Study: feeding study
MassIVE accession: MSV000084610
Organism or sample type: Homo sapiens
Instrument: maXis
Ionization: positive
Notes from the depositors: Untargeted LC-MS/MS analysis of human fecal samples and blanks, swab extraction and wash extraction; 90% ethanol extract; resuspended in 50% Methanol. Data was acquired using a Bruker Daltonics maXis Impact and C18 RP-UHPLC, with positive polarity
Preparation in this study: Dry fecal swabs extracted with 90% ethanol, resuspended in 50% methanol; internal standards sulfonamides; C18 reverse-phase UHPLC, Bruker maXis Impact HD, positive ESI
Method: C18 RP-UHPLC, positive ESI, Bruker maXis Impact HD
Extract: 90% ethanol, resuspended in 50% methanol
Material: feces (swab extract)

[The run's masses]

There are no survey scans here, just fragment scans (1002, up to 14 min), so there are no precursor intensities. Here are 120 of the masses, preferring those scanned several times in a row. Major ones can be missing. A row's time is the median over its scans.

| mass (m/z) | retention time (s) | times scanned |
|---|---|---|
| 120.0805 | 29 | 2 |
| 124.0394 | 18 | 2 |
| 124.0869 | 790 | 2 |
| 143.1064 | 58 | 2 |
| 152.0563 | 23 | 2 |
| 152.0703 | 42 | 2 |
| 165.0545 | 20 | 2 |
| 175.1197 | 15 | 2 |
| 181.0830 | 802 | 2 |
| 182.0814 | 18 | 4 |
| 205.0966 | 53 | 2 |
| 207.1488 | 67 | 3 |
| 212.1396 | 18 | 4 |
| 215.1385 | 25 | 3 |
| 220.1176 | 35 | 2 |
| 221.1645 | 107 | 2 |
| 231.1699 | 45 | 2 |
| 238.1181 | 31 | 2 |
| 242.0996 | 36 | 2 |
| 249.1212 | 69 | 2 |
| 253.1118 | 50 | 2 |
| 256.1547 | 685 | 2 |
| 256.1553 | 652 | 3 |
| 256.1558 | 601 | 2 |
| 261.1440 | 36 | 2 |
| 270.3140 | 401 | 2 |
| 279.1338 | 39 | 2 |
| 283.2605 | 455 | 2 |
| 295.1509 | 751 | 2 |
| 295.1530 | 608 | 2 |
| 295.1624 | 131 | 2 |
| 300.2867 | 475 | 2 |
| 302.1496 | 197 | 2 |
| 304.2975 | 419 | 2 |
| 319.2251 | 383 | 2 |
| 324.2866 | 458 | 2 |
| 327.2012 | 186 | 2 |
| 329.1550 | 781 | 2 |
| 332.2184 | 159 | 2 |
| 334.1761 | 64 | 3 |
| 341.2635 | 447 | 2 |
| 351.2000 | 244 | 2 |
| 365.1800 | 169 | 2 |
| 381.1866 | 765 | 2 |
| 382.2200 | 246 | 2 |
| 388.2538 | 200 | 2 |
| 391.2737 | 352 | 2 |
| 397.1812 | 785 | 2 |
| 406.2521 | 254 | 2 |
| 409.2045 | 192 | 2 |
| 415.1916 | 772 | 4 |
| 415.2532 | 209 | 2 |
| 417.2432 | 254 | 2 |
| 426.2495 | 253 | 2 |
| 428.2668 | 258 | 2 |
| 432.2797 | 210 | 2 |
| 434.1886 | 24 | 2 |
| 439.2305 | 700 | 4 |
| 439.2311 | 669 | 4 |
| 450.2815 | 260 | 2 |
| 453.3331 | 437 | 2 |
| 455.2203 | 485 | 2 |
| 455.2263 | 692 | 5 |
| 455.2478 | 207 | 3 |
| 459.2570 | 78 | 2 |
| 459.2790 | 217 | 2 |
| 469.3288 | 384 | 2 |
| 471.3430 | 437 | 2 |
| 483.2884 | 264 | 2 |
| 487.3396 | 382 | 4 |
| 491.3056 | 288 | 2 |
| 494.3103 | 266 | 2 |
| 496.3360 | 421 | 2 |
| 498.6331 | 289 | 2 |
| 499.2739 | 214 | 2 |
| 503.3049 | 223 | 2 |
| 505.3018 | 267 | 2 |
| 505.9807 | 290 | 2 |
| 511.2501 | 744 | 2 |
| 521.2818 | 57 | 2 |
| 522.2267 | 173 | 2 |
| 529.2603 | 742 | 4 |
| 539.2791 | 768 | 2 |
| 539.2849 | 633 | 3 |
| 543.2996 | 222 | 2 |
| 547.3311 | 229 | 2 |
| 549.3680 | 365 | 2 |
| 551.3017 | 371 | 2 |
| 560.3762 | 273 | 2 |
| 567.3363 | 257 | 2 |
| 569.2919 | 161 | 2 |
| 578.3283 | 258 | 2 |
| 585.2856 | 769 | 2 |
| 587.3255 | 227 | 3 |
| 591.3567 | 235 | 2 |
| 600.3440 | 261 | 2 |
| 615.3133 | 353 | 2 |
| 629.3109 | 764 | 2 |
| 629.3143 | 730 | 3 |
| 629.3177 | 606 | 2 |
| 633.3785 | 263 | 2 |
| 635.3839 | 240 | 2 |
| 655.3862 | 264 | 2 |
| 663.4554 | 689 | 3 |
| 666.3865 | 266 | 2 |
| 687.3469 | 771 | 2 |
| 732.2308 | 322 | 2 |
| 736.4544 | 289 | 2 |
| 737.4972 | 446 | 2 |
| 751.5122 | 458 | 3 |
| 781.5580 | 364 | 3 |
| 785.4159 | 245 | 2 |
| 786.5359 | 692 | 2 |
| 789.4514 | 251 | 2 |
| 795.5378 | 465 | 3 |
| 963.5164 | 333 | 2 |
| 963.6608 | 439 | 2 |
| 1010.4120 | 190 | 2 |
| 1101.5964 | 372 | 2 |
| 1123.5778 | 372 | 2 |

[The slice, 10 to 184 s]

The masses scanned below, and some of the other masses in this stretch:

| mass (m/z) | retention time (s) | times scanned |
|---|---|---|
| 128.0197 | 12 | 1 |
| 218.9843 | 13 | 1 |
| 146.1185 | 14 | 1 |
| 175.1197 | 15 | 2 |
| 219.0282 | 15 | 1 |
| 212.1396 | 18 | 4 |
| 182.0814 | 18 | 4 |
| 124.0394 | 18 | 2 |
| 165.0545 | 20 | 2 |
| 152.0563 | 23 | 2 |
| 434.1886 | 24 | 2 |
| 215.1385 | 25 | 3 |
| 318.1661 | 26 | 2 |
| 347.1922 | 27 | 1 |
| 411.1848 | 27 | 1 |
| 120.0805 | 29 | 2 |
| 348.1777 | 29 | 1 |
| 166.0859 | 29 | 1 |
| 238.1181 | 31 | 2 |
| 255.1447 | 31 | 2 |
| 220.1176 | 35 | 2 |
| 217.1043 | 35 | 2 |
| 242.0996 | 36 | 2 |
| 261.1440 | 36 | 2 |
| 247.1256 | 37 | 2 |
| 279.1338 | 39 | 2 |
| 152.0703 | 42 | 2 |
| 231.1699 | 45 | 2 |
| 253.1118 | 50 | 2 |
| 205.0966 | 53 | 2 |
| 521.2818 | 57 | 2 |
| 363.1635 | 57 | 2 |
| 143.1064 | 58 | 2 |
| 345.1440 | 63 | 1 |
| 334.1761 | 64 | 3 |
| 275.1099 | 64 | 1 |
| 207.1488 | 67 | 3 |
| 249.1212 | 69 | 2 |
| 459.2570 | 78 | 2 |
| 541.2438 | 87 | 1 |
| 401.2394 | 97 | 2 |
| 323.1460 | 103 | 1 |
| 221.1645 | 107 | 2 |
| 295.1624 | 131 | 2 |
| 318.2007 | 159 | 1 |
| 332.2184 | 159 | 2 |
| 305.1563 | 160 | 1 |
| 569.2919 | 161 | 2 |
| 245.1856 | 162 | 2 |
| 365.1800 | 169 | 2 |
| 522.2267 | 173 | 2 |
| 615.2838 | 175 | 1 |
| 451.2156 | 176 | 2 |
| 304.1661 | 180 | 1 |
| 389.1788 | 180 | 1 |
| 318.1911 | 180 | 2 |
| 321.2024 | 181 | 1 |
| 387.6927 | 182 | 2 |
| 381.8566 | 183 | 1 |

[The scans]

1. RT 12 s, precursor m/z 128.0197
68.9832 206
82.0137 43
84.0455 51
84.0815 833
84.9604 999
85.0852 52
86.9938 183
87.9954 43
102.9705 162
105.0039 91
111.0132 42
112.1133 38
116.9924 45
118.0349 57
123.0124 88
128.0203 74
Likely inorganic or metal-containing ion. Confidence 0.80.

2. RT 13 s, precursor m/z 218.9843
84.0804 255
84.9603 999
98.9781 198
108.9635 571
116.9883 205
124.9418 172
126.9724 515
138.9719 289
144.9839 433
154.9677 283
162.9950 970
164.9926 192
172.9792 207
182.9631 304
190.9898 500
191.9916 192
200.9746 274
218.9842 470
Likely inorganic or metal-containing ion. Confidence 0.80.

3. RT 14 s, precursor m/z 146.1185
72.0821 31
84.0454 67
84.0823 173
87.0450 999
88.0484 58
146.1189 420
[M]+ of C7H16NO2; best candidate, uncertain: Acetylcholine, CC(=O)OCC[N+](C)(C)C. Confidence 0.56.
Possible structures for C7H16NO2 [M]+ (probability):
Acetylcholine, CC(=O)OCC[N+](C)(C)C, p=0.56
Deoxycarnitine, C[N+](C)(C)CCCC(=O)O, p=0.09
not listed, p=0.35
Peaks:
84.0454: C4H6NO+
87.0450: C4H7O2+ (C3H9N lost)

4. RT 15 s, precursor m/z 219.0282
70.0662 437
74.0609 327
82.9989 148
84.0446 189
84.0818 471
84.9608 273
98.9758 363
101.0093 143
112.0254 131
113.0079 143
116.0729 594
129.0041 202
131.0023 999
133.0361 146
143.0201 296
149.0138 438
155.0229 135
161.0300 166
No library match. Formula: undetermined. Fragments with one fitting formula: 84.0446 C4H6NO+, 74.0609 C3H8NO+, 70.0662 C4H8N+. Often a marker: 84.0446 (glutamate or glutamine fragment), 70.0662 (proline immonium); isomers are possible.

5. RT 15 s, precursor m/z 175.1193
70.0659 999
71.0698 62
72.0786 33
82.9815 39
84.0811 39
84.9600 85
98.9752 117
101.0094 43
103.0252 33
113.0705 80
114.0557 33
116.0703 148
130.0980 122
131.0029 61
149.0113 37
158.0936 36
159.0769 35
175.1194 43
Likely Arginine, NC(N)=NCCCC(N)C(=O)O (C6H14N4O2, [M+H]+). Confidence 0.80. Class: Carboxylic acids and derivatives.
Possible structures for C6H14N4O2 [M+H]+ (probability):
Arginine, NC(N)=NCCCC(N)C(=O)O, p=0.80
not listed, p=0.20
Peaks:
70.0659: C4H8N+ (C2H7N3O2 lost)
113.0705: C5H9N2O+ (CH6N2O lost)
116.0703: C5H10NO2+ (piece *CCCC(N)C(=O)O)
130.0980: C5H12N3O+ (CH3NO lost)
175.1194: C6H15N4O2+ precursor

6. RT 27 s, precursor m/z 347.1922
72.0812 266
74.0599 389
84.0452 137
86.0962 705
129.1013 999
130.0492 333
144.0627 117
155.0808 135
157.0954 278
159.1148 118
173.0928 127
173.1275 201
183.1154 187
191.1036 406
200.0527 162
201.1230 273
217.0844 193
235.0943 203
Ion C14H27N4O6+, likely [M+H]+ of C14H26N4O6; structure open. This scan alone may not settle the call. Confidence 0.91.
Peaks:
72.0812: C4H10N+
74.0599: C3H8NO+
84.0452: C4H6NO+
86.0962: C5H12N+
129.1013: C6H13N2O+
130.0492: C5H8NO3+
155.0808: C7H11N2O2+ (C7H16N2O4 lost)
157.0954: C7H13N2O2+ (C7H14N2O4 lost)
159.1148: C12H15+
173.0928: C7H13N2O3+ (C7H14N2O3 lost)
173.1275: C8H17N2O2+ (C6H10N2O4 lost)
191.1036: C7H15N2O4+ (C7H12N2O2 lost)
201.1230: C9H17N2O3+ (C5H10N2O3 lost)

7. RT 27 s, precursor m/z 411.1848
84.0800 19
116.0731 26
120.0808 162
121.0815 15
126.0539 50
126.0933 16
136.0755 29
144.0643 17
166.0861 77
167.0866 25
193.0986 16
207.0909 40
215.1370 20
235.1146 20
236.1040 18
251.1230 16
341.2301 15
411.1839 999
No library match. Formula: undetermined. Fragments with one fitting formula: 120.0808 C8H10N+, 84.0800 C5H10N+. Often a marker: 120.0808 (phenylalanine immonium); isomers are possible.

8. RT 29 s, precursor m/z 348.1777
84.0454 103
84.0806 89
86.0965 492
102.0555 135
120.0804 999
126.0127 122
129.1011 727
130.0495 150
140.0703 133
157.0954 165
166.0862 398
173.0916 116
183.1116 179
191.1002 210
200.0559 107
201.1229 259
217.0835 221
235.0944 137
Best ion formula, uncertain: C14H26N3O7+. This spectrum alone may not be enough to confirm it. Confidence 0.57.
Possible structures for C14H25N3O7 [M+H]+ (probability):
Asp-Thr-Leu, CC(C)CC(NC(=O)C(NC(=O)C(N)CC(=O)O)C(C)O)C(=O)O, p=0.05
Asp-Thr-Ile, CCC(C)C(NC(=O)C(NC(=O)C(N)CC(=O)O)C(C)O)C(=O)O, p=0.05
not listed, p=0.90
Peaks:
84.0454: C4H6NO+
84.0806: C5H10N+
86.0965: C5H12N+
102.0555: C4H8NO2+
120.0804: C8H10N+
129.1011: C6H13N2O+
130.0495: C5H8NO3+
140.0703: C7H10NO2+
157.0954: C7H13N2O2+ (C7H13NO5 lost)
166.0862: C9H12NO2+ (C5H14N2O5 lost)
173.0916: C7H13N2O3+ (C7H13NO4 lost)
183.1116: C9H15N2O2+ (C5H11NO5 lost)
191.1002: C7H15N2O4+ (C7H11NO3 lost)
200.0559: C8H10NO5+ (C6H16N2O2 lost)
201.1229: C9H17N2O3+ (C5H9NO4 lost)
235.0944: C13H15O4+

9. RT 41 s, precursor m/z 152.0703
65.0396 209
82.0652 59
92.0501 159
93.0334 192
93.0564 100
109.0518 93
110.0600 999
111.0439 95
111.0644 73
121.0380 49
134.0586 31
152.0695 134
Likely Acetaminophen, CC(=O)Nc1ccc(O)cc1 (C8H9NO2, [M+H]+). Confidence 0.89.
Possible structures for C8H9NO2 [M+H]+ (probability):
Acetaminophen, CC(=O)Nc1ccc(O)cc1, p=0.89
not listed, p=0.11
Peaks:
65.0396: C5H5+ (C3H5NO2 lost)
82.0652: C5H8N+ (C3H2O2 lost)
92.0501: C6H6N+ (C2H4O2 lost)
93.0334: C6H5O+ (piece *c1ccc(O)cc1)
110.0600: C6H8NO+ (C2H2O lost)
111.0439: C6H7O2+ (C2H3N lost)
152.0695: C8H10NO2+ precursor

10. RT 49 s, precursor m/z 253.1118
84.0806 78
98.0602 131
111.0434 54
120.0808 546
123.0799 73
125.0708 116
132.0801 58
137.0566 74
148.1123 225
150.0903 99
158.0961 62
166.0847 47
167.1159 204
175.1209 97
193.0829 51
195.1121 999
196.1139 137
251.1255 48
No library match. Formula: undetermined. Fragments with one fitting formula: 120.0808 C8H10N+, 84.0806 C5H10N+. Often a marker: 120.0808 (phenylalanine immonium); isomers are possible.

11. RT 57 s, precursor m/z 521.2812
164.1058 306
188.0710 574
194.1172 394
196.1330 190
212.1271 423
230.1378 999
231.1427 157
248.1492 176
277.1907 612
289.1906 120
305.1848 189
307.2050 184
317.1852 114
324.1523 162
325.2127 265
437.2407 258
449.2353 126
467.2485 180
Ion C22H41N4O10+, likely [M+H]+ of C22H40N4O10; structure open. Confidence 0.90.
Peaks:
164.1058: C10H14NO+
188.0710: C11H10NO2+
194.1172: C11H16NO2+
196.1330: C11H18NO2+
212.1271: C11H18NO3+
230.1378: C11H20NO4+
248.1492: C11H22NO5+
277.1907: C16H25N2O2+
325.2127: C17H29N2O4+ (C5H12N2O6 lost)
467.2485: C22H35N4O7+ (3 H2O lost)

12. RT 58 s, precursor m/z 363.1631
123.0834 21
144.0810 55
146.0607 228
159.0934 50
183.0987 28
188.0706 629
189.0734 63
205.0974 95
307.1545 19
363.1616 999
[M+H]+ of C17H22N4O5; probably CC(O)C(NC(=O)CN)C(=O)NC(Cc1c[nH]c2ccccc12)C(=O)O or a near isomer. Confidence 0.75. Class: Carboxylic acids and derivatives.
Peaks:
144.0810: C10H10N+
146.0607: C9H8NO+
183.0987: C5H15N2O5+ (C12H8N2 lost)
188.0706: C11H10NO2+ (C6H13N3O3 lost)
205.0974: C11H13N2O2+ (C6H10N2O3 lost)
363.1616: C17H23N4O5+ precursor

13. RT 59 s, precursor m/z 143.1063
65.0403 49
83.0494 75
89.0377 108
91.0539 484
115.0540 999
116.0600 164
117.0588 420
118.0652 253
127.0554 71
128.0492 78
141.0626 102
Best ion formula, uncertain: C8H15O2+. Some main peaks are unassigned, so the spectrum may be mixed.

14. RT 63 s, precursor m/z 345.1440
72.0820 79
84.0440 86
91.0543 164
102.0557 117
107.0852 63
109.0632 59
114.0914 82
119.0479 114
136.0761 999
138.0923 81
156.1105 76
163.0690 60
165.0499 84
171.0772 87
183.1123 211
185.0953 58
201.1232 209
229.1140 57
[M+H]+ of C18H20N2O5; probably Tyr-Tyr, NC(Cc1ccc(O)cc1)C(=O)NC(Cc1ccc(O)cc1)C(=O)O or a near isomer. Confidence 0.78.
Peaks:
72.0820: C4H10N+
84.0440: C4H6NO+
91.0543: C7H7+
102.0557: C4H8NO2+
107.0852: C8H11+
109.0632: C7H9O+
114.0914: C6H12NO+
119.0479: C8H7O+
136.0761: C8H10NO+
138.0923: C8H12NO+
163.0690: C5H11N2O4+ (C13H10O lost)
165.0499: C4H9N2O5+ (C14H12 lost)
171.0772: C7H11N2O3+ (C11H10O2 lost)
183.1123: C9H15N2O2+ (C9H6O3 lost)
185.0953: C13H13O+ (C5H8N2O4 lost)

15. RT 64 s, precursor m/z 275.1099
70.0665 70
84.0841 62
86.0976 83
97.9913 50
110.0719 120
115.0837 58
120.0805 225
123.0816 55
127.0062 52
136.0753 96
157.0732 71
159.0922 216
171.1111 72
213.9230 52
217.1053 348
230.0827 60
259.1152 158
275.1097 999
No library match. Formula: undetermined. Fragments with one fitting formula: 123.0816 C8H11O+, 86.0976 C5H12N+, 70.0665 C4H8N+. Often a marker: 86.0976 (leucine or isoleucine immonium), 70.0665 (proline immonium); isomers are possible.

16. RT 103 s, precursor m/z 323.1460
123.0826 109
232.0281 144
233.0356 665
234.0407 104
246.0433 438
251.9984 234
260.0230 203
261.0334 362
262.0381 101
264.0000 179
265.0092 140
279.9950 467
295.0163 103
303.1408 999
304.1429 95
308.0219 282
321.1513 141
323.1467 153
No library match. Formula: undetermined. Losses from the precursor: HF to 303.1408.

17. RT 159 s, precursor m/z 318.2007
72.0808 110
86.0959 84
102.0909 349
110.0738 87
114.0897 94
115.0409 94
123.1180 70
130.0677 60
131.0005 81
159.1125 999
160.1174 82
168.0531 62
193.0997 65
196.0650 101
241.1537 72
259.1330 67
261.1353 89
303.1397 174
Ion C14H28N3O5+, likely [M+H]+ of C14H27N3O5; structure open. Confidence 0.93. Class: Carboxylic acids and derivatives. This scan alone may not settle the call.
Possible structures for C14H27N3O5 [M+H]+ (probability):
Ser-Val-Leu, CC(C)CC(NC(=O)C(NC(=O)C(N)CO)C(C)C)C(=O)O, p=0.07
Ser-Val-Ile, CCC(C)C(NC(=O)C(NC(=O)C(N)CO)C(C)C)C(=O)O, p=0.05
not listed, p=0.88
Peaks:
72.0808: C4H10N+
86.0959: C5H12N+
102.0909: C5H12NO+
114.0897: C6H12NO+
123.1180: C9H15+ (C5H13N3O5 lost)
159.1125: C7H15N2O2+ (C7H13NO3 lost)
241.1537: C12H21N2O3+ (C2H7NO2 lost)

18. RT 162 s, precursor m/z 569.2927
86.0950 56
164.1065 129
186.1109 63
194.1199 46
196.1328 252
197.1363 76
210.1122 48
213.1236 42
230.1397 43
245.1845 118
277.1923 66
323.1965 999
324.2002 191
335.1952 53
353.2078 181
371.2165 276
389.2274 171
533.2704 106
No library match. Formula: undetermined. Losses from the precursor: 2 H2O to 533.2704, C6H12O6 to 389.2274, C12H20O10 to 245.1845. Fragments with one fitting formula: 86.0950 C5H12N+.

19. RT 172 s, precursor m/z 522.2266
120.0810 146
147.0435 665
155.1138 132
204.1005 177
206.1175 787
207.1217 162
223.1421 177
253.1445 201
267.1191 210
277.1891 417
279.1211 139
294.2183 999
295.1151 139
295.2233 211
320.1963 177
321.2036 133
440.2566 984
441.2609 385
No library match. Formula: undetermined. Fragments with one fitting formula: 120.0810 C8H10N+.

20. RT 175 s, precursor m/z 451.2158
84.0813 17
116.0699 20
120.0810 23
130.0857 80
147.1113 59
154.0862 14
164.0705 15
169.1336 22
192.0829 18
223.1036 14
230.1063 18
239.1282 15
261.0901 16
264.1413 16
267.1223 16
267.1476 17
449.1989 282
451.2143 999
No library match. Formula: undetermined. Fragments with one fitting formula: 120.0810 C8H10N+, 116.0699 C5H10NO2+, 84.0813 C5H10N+.

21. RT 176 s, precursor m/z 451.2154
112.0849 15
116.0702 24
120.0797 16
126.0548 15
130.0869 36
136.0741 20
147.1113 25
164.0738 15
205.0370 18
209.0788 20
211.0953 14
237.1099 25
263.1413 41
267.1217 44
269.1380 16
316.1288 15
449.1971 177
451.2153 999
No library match. Formula: undetermined. Fragments with one fitting formula: 116.0702 C5H10NO2+.

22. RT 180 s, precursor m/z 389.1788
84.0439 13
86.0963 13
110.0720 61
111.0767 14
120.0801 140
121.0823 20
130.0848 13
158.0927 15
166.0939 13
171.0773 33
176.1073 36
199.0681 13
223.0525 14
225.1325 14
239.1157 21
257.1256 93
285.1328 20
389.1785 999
Ion C19H25N4O5+, likely [M+H]+ of C19H24N4O5; structure open. This scan alone may not settle the call. Confidence 0.87.
Peaks:
84.0439: C4H6NO+
86.0963: C5H12N+
110.0720: C5H8N3+
120.0801: C8H10N+
130.0848: C6H12NO2+
158.0927: C6H12N3O2+
171.0773: C7H11N2O3+
176.1073: C11H14NO+
225.1325: C10H17N4O2+ (C9H8O3 lost)
285.1328: C15H17N4O2+ (C4H8O3 lost)
389.1785: C19H25N4O5+ precursor

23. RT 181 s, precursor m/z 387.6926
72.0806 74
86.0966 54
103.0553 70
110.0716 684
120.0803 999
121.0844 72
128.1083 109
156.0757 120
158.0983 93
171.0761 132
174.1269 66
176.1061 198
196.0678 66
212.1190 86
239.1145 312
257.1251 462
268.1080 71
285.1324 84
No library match. Formula: undetermined. Fragments with one fitting formula: 128.1083 C7H14NO+, 86.0966 C5H12N+, 72.0806 C4H10N+.

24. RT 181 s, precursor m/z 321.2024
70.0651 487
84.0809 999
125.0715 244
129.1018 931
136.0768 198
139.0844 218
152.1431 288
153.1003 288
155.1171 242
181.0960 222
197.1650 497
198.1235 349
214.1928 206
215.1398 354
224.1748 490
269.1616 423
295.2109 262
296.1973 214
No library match. Formula: undetermined. Fragments with one fitting formula: 152.1431 C10H18N+, 84.0809 C5H10N+, 70.0651 C4H8N+. Often a marker: 84.0809 (lysine or pipecolate immonium), 70.0651 (proline immonium); isomers are possible.

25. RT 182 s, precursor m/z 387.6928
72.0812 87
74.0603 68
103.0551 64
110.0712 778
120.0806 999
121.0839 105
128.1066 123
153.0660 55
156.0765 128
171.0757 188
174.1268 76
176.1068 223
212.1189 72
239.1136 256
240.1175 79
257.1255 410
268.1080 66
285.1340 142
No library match. Formula: undetermined. Fragments with one fitting formula: 120.0806 C8H10N+, 74.0603 C3H8NO+, 72.0812 C4H10N+. Often a marker: 120.0806 (phenylalanine immonium); isomers are possible.

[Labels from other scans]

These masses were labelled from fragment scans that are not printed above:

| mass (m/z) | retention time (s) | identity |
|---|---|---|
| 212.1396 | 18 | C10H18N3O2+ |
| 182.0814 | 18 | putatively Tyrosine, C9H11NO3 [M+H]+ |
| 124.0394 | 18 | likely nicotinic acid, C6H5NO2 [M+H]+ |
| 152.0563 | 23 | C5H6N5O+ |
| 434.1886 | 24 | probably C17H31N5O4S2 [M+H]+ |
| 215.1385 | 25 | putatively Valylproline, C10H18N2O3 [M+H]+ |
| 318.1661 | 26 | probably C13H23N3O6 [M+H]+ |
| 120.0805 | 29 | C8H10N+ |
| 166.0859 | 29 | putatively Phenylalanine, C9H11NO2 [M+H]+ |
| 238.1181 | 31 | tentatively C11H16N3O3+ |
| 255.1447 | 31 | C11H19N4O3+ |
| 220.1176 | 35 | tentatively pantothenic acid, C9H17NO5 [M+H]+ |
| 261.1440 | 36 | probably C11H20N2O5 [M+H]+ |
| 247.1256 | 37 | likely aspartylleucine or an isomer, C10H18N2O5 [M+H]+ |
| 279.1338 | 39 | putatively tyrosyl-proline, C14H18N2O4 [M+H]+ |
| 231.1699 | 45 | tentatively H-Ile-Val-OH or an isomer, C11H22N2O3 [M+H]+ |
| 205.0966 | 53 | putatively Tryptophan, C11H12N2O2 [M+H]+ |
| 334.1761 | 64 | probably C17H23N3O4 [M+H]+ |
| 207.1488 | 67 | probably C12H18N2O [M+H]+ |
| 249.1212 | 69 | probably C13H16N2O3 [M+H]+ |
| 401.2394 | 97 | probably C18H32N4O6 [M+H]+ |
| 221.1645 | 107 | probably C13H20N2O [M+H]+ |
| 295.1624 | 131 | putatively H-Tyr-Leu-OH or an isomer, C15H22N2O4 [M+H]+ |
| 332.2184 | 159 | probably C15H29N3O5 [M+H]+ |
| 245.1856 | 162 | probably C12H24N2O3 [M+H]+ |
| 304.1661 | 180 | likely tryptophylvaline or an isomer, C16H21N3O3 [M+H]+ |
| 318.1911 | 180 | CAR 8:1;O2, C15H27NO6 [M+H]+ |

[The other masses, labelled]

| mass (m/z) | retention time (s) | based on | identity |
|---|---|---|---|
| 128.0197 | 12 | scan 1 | probably an inorganic or metal-containing ion |
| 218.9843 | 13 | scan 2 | probably an inorganic or metal-containing ion |
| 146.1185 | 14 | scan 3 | tentatively Acetylcholine, C7H16NO2 [M]+ |
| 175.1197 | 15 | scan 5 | likely Arginine, C6H14N4O2 [M+H]+ |
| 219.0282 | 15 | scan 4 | unknown |
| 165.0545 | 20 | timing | probably [M+H-NH3]+ of the molecule that gives 182.0814 (putatively Tyrosine) |
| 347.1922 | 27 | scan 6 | probably C14H26N4O6 [M+H]+ |
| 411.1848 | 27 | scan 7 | unknown |
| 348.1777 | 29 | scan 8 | tentatively C14H26N3O7+ |
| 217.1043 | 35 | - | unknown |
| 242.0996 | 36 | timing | probably [M+Na]+ of the molecule that gives 220.1176 (tentatively pantothenic acid) |
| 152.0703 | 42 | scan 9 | likely Acetaminophen, C8H9NO2 [M+H]+ |
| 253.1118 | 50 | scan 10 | unknown |
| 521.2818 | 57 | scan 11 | probably C22H40N4O10 [M+H]+ |
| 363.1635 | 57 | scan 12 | likely CC(O)C(NC(=O)CN)C(=O)NC(Cc1c[nH]c2ccccc12)C(=O)O or an isomer, C17H22N4O5 [M+H]+ |
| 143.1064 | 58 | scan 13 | tentatively C8H15O2+ (the spectrum may be mixed) |
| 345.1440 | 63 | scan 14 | likely Tyr-Tyr or an isomer, C18H20N2O5 [M+H]+ |
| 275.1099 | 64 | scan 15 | unknown |
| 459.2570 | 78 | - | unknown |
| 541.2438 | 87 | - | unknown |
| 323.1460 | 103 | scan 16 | unknown |
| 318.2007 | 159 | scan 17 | probably C14H27N3O5 [M+H]+ |
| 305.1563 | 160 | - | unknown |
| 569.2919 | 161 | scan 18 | unknown |
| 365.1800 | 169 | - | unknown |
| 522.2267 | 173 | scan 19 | unknown |
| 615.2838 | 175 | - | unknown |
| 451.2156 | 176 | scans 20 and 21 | unknown |
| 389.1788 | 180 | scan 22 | probably C19H24N4O5 [M+H]+ |
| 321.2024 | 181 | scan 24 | unknown |
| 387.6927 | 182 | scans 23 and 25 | unknown |
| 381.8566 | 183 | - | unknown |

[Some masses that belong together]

- At 18 s, 2 masses probably come from one molecule, putatively Tyrosine (C9H11NO3): 182.0814 [M+H]+ and 165.0545 [M+H-NH3]+.
- At 35 s, 2 masses probably come from one molecule, tentatively pantothenic acid (C9H17NO5): 220.1176 [M+H]+ and 242.0996 [M+Na]+.